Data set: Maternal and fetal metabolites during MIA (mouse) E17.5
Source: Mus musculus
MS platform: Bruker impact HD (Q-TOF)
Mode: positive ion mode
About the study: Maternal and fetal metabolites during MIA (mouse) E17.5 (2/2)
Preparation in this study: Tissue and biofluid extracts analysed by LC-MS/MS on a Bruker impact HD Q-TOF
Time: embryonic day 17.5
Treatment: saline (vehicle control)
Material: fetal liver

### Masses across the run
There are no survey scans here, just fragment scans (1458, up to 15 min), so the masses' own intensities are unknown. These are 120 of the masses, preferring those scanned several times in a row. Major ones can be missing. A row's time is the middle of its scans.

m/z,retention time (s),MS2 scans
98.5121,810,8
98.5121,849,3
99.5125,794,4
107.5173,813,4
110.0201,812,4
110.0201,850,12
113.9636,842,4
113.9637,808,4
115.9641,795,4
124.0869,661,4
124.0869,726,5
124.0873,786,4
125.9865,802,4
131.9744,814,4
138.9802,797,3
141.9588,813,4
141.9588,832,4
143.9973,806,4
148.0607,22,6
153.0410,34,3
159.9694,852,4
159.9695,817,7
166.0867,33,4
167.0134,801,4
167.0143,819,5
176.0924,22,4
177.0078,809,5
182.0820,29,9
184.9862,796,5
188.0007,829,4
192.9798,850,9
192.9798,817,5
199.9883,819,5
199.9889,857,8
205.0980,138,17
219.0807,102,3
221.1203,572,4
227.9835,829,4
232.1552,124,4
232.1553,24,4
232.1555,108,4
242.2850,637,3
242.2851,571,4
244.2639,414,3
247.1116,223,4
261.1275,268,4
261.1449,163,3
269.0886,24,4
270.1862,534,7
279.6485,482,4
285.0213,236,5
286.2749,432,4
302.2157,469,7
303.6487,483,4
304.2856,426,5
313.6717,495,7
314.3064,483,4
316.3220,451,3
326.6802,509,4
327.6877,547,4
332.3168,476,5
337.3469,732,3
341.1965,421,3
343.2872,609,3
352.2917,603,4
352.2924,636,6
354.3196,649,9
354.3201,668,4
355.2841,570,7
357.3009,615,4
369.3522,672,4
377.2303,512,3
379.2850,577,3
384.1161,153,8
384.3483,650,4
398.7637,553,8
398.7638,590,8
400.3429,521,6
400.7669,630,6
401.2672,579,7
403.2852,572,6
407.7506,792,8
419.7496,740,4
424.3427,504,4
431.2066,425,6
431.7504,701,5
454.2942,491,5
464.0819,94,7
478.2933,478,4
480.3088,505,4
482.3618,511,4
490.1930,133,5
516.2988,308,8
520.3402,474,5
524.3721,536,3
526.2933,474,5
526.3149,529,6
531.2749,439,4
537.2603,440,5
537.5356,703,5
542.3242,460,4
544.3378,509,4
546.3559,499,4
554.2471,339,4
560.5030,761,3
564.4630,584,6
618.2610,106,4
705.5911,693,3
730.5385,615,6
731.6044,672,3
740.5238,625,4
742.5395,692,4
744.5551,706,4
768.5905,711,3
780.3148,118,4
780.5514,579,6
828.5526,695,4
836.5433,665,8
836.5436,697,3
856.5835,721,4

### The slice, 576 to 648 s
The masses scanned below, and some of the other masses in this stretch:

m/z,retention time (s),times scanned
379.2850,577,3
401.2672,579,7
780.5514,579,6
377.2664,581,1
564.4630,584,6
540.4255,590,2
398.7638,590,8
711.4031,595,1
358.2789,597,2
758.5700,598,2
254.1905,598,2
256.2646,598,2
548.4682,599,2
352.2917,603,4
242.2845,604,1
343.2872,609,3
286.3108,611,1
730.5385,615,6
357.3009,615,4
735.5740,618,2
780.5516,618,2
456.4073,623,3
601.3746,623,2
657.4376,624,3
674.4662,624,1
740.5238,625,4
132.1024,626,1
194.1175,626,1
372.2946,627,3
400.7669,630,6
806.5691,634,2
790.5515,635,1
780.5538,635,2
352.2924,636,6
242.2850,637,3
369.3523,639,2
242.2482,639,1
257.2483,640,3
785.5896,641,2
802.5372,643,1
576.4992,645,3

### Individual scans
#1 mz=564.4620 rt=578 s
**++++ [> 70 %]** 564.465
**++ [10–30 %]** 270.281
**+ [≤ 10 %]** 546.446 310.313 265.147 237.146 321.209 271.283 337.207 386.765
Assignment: Best ion formula, uncertain: C34H62NO5+.

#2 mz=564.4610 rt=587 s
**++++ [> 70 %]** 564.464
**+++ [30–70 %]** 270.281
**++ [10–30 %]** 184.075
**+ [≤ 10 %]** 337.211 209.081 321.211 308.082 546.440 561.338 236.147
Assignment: No annotation.

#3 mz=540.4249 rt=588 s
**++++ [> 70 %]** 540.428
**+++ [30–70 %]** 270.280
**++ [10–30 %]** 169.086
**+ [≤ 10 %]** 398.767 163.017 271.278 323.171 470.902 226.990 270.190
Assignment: Best ion formula, uncertain: C31H58NO6+. This scan alone may not settle the call. Estimated probability 0.76.
Fragment ions:
- 169.086 = C9H13O3+
- 270.280 = C17H36NO+
- 540.428 = C31H58NO6+ (precursor)

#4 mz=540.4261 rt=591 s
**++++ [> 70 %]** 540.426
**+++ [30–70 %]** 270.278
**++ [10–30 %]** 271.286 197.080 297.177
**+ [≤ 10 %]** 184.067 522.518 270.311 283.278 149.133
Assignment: Best ion formula, uncertain: C31H58NO6+.

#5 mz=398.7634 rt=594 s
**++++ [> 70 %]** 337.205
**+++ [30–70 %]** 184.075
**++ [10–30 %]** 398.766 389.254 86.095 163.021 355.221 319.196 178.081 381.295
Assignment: Fragments with one fitting formula: 86.095 C5H12N+.

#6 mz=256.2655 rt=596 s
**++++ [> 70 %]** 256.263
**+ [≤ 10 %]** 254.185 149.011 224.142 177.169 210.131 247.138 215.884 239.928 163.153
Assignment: Best ion formula, uncertain: C16H34NO+. This scan alone may not settle the call.

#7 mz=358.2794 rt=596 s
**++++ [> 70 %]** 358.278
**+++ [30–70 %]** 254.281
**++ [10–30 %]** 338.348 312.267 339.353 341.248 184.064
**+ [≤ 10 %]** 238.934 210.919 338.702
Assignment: Unassigned.

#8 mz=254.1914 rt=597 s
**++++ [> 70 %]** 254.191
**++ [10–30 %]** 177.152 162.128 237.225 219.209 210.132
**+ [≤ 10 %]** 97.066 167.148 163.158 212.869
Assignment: Best ion formula, uncertain: C18H24N+.

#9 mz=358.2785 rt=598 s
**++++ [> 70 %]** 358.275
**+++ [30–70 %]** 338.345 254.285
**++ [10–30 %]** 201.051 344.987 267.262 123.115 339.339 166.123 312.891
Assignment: Unassigned.

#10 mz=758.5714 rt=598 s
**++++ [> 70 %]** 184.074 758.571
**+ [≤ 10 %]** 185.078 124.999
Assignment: Tentatively the lipid PC 34:2 (C42H80NO8P, [M+H]+). Estimated probability 0.54.
Fragment ions:
- 184.074 = C5H15NO4P+
- 758.571 = C42H81NO8P+ (precursor)

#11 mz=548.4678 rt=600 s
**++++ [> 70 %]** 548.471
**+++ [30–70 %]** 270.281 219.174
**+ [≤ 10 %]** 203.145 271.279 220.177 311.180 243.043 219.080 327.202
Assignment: Candidate ion formulas, none certain: C34H62NO4+, score 0.69. If C34H62NO4+: peaks explained: 270.281 C17H36NO+, 219.174 C15H23O+, 203.145 C14H19O+.

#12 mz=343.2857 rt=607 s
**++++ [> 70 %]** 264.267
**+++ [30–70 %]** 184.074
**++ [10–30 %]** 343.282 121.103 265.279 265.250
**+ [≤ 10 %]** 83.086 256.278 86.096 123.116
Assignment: Candidate ion formulas, none certain: C21H35N4+, score 0.26. Fragments with one fitting formula: 121.103 C9H13+, 86.096 C5H12N+, 83.086 C6H11+.

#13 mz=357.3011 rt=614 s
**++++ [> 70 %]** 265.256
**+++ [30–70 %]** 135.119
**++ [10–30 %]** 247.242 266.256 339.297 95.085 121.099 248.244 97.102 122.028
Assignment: Ion formula C21H41O4+; adduct and structure open. This scan alone may not settle the call. Much of the strong signal is not assigned to this ion.

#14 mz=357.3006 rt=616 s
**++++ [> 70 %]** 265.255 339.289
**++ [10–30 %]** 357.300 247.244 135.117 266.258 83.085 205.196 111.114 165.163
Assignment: Tentative: MG 18:1 (C21H40O4, [M+H]+).
Fragment ions:
- 83.085 = C6H11+
- 135.117 = C10H15+
- 165.163 = C12H21+
- 247.244 = C18H31+
- 265.255 = C18H33O+
- 339.289 = C21H39O3+
- 357.300 = C21H41O4+ (precursor)

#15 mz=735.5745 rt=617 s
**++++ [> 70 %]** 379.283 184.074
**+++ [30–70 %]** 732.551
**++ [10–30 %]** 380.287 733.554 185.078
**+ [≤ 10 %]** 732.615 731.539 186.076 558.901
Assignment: Elutes with scan 14, and together they fit one molecule, C21H40O4, as [M+H]+ there and [2M+Na]+ here. Going by this scan only: Candidate ion formulas, none certain: C39H79N2O10+, score 0.15.

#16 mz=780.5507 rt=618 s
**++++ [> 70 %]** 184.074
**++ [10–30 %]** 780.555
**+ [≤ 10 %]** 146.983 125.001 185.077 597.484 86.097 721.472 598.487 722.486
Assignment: Likely formula C44H78NO8P ([M+H]+, ion C44H79NO8P+). Estimated probability 0.99.
Fragment ions:
- 184.074 = C5H15NO4P+
- 780.555 = C44H79NO8P+ (precursor)

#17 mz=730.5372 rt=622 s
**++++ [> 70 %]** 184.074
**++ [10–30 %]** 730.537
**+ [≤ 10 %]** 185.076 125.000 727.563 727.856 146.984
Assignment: Level 3: PC 32:2 | C40H76NO8P | [M+H]+.
Fragment ions:
- 125.000 = C2H6O4P+
- 184.074 = C5H15NO4P+
- 730.537 = C40H77NO8P+ (precursor)

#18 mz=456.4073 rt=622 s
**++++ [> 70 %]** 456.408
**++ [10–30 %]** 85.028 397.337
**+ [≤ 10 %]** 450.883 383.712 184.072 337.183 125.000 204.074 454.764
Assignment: Ion formula C27H54NO4+; adduct and structure open. This scan alone may not settle the call.

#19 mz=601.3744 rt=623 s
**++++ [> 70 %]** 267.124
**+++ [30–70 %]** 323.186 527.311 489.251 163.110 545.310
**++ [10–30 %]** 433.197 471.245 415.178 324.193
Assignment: Neutral losses: C4H8 to 545.310.

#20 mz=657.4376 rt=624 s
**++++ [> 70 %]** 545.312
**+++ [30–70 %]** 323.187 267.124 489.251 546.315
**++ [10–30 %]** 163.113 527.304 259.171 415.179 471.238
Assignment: [M+H]+ of C39H60O8; a weak lead is CC(C)(C)c1cc(CCC(=O)OCC(CO)(CO)COC(=O)CCc2cc(C(C)(C)C)c(O)c(C(C)(C)C)c2)cc(C(C)(C)C)c1O or something close to it. Estimated probability 0.52.
Structure candidates for C39H60O8 [M+H]+, most likely first:
- CC(C)(C)c1cc(CCC(=O)OCC(CO)(CO)COC(=O)CCc2cc(C(C)(C)C)c(O)c(C(C)(C)C)c2)cc(C(C)(C)C)c1O, p=0.36
- CC(C)(C)c1cc(CCC(=O)OCC(C)(COC(=O)CCc2cc(C(C)(C)C)c(O)c(C(C)(C)C)c2)C(O)O)cc(C(C)(C)C)c1O, p=0.04
- something else, p=0.60
Fragment ions:
- 163.113 = C11H15O+
- 259.171 = C17H23O2+
- 267.124 = C14H19O5+
- 323.187 = C18H27O5+
- 415.179 = C23H27O7+
- 471.238 = C27H35O7+
- 489.251 = C27H37O8+
- 527.304 = C31H43O7+
- 545.312 = C31H45O8+

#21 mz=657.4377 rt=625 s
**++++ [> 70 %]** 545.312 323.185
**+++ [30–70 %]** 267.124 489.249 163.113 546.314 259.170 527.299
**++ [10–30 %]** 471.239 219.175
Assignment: [M+H]+ of C39H60O8; a weak lead is CC(C)(C)c1cc(CCC(=O)OCC(CO)(CO)COC(=O)CCc2cc(C(C)(C)C)c(O)c(C(C)(C)C)c2)cc(C(C)(C)C)c1O or something close to it. Estimated probability 0.52.
Structure candidates for C39H60O8 [M+H]+, most likely first:
- CC(C)(C)c1cc(CCC(=O)OCC(CO)(CO)COC(=O)CCc2cc(C(C)(C)C)c(O)c(C(C)(C)C)c2)cc(C(C)(C)C)c1O, p=0.36
- CC(C)(C)c1cc(CCC(=O)OCC(C)(COC(=O)CCc2cc(C(C)(C)C)c(O)c(C(C)(C)C)c2)C(O)O)cc(C(C)(C)C)c1O, p=0.04
- something else, p=0.60
Fragment ions:
- 163.113 = C11H15O+
- 219.175 = C15H23O+
- 259.170 = C17H23O2+
- 267.124 = C14H19O5+
- 323.185 = C18H27O5+
- 471.239 = C27H35O7+
- 489.249 = C27H37O8+
- 527.299 = C31H43O7+
- 545.312 = C31H45O8+

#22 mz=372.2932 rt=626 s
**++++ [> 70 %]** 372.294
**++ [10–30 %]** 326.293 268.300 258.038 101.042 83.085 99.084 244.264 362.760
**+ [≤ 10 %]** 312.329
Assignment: Fragments with one fitting formula: 83.085 C6H11+.

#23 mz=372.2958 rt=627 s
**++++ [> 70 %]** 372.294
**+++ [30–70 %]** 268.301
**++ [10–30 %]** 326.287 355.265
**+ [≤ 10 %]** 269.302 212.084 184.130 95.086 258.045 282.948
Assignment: Best ion formula, uncertain: C21H42NO2S+. This scan alone may not settle the call.

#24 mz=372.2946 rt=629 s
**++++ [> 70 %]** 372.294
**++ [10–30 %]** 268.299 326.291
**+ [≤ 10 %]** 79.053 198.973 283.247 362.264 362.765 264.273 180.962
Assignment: Best ion formula, uncertain: C21H42NO2S+. This scan alone may not settle the call.

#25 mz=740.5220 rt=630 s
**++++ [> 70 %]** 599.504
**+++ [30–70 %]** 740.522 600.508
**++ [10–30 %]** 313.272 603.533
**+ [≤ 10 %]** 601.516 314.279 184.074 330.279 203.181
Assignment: Ion formula C41H75NO8P+; adduct and structure open. Estimated probability 1.00.
Fragment ions:
- 184.074 = C5H15NO4P+
- 203.181 = C15H23+
- 330.279 = C22H36NO+
- 599.504 = C39H67O4+
- 603.533 = C39H71O4+
- 740.522 = C41H75NO8P+ (precursor)

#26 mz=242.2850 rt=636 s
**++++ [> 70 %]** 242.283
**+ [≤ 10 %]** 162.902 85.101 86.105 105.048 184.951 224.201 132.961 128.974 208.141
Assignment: Best ion formula, uncertain: C16H36N+.

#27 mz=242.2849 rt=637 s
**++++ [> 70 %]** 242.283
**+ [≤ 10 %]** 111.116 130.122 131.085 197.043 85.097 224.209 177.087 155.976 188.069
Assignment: Ion formula C16H36N+; adduct and structure open.

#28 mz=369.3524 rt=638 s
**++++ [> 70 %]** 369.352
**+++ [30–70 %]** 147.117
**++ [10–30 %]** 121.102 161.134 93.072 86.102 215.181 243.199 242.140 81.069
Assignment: Best ion formula, uncertain: C27H45+.

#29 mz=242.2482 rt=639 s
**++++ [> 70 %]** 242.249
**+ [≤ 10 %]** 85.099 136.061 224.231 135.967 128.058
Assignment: Best ion formula, uncertain: C15H32NO+.

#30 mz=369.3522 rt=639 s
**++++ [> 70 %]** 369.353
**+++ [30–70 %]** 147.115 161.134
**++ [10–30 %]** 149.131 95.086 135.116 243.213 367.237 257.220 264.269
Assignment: Ion formula C27H45+; adduct and structure open.

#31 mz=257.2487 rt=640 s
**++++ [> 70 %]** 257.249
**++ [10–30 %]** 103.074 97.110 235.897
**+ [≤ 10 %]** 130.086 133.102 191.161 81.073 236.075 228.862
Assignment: Ion formula C16H33O2+; adduct and structure open. This scan alone may not settle the call.

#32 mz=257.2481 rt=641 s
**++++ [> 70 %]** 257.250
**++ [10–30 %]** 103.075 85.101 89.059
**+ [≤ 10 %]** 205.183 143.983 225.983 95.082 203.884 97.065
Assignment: Likely formula C16H32O2 ([M+H]+, ion C16H33O2+).

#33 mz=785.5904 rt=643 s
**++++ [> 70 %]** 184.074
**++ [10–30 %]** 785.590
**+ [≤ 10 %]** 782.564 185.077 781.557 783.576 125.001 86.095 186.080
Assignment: Probably PC 36:3, C44H82NO8P, as [M+H]+. The selected precursor is its M+1 isotope peak. Estimated probability 0.83.

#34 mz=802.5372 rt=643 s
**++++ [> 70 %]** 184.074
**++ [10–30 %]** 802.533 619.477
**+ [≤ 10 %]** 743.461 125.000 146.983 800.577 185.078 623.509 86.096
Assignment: Ion formula C44H78NNaO8P+; adduct and structure open. Estimated probability 0.94.
Fragment ions:
- 146.983 = C2H5NaO4P+
- 619.477 = C41H63O4+
- 743.461 = C41H69NaO8P+
- 802.533 = C44H78NNaO8P+ (precursor)

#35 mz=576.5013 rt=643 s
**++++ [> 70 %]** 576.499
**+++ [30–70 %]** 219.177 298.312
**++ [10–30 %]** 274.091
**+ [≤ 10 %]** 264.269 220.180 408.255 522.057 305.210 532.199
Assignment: Unknown.

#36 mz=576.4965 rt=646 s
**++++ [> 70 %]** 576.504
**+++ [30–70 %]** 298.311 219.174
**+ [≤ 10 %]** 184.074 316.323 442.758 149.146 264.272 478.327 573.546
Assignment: Candidate ion formulas, none certain: C36H66NO4+, score 0.12.

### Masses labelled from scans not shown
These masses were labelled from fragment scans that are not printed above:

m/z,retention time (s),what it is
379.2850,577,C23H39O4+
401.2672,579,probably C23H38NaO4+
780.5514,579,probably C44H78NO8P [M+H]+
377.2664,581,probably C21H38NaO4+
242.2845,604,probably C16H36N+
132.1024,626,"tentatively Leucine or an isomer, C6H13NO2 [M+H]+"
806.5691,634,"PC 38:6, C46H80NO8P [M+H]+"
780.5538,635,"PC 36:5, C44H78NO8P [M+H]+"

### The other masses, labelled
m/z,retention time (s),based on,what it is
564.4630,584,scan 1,tentatively C34H62NO5+
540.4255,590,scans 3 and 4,tentatively C31H58NO6+
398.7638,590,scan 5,not assigned
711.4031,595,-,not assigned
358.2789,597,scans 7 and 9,not assigned
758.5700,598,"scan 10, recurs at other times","tentatively PC 34:2, C42H80NO8P [M+H]+ (perhaps background, or a peak's tail)"
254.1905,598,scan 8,tentatively C18H24N+
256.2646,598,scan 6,tentatively C16H34NO+
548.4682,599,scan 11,not assigned
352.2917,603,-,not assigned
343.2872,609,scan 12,not assigned
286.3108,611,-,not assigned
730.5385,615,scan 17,"PC 32:2, C40H76NO8P [M+H]+"
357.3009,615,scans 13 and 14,"tentatively MG 18:1 or an isomer, C21H40O4 [M+H]+"
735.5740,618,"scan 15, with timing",probably [2M+Na]+ of the molecule that gives 357.3009 (tentatively MG 18:1 or an isomer)
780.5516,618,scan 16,probably C44H78NO8P [M+H]+
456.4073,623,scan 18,probably C27H54NO4+
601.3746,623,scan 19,not assigned
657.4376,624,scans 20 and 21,"tentatively CC(C)(C)c1cc(CCC(=O)OCC(CO)(CO)COC(=O)CCc2cc(C(C)(C)C)c(O)c(C(C)(C)C)c2)cc(C(C)(C)C)c1O or an isomer, C39H60O8 [M+H]+, usually a lab contaminant"
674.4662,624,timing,"probably [M+NH4]+ of the molecule that gives 657.4376 (C39H60O8), usually a lab contaminant"
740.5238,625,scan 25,C41H75NO8P+
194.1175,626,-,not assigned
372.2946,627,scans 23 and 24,tentatively C21H42NO2S+
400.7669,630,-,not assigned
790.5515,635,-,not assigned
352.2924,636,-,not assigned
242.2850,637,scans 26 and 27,tentatively C16H36N+
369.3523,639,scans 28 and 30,tentatively C27H45+
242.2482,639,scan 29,tentatively C15H32NO+
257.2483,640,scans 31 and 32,probably C16H32O2 [M+H]+
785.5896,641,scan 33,perhaps an isotope peak of C44H83NO8P+
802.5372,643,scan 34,C44H78NNaO8P+
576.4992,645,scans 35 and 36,not assigned

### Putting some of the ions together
- At 615 s, 2 masses probably come from one molecule, tentatively MG 18:1 or an isomer (C21H40O4): 357.3009 [M+H]+ and 735.5740 [2M+Na]+.
- At 624 s, 2 masses probably come from one molecule, tentatively CC(C)(C)c1cc(CCC(=O)OCC(CO)(CO)COC(=O)CCc2cc(C(C)(C)C)c(O)c(C(C)(C)C)c2)cc(C(C)(C)C)c1O or an isomer (C39H60O8), usually a lab contaminant: 657.4376 [M+H]+ and 674.4662 [M+NH4]+.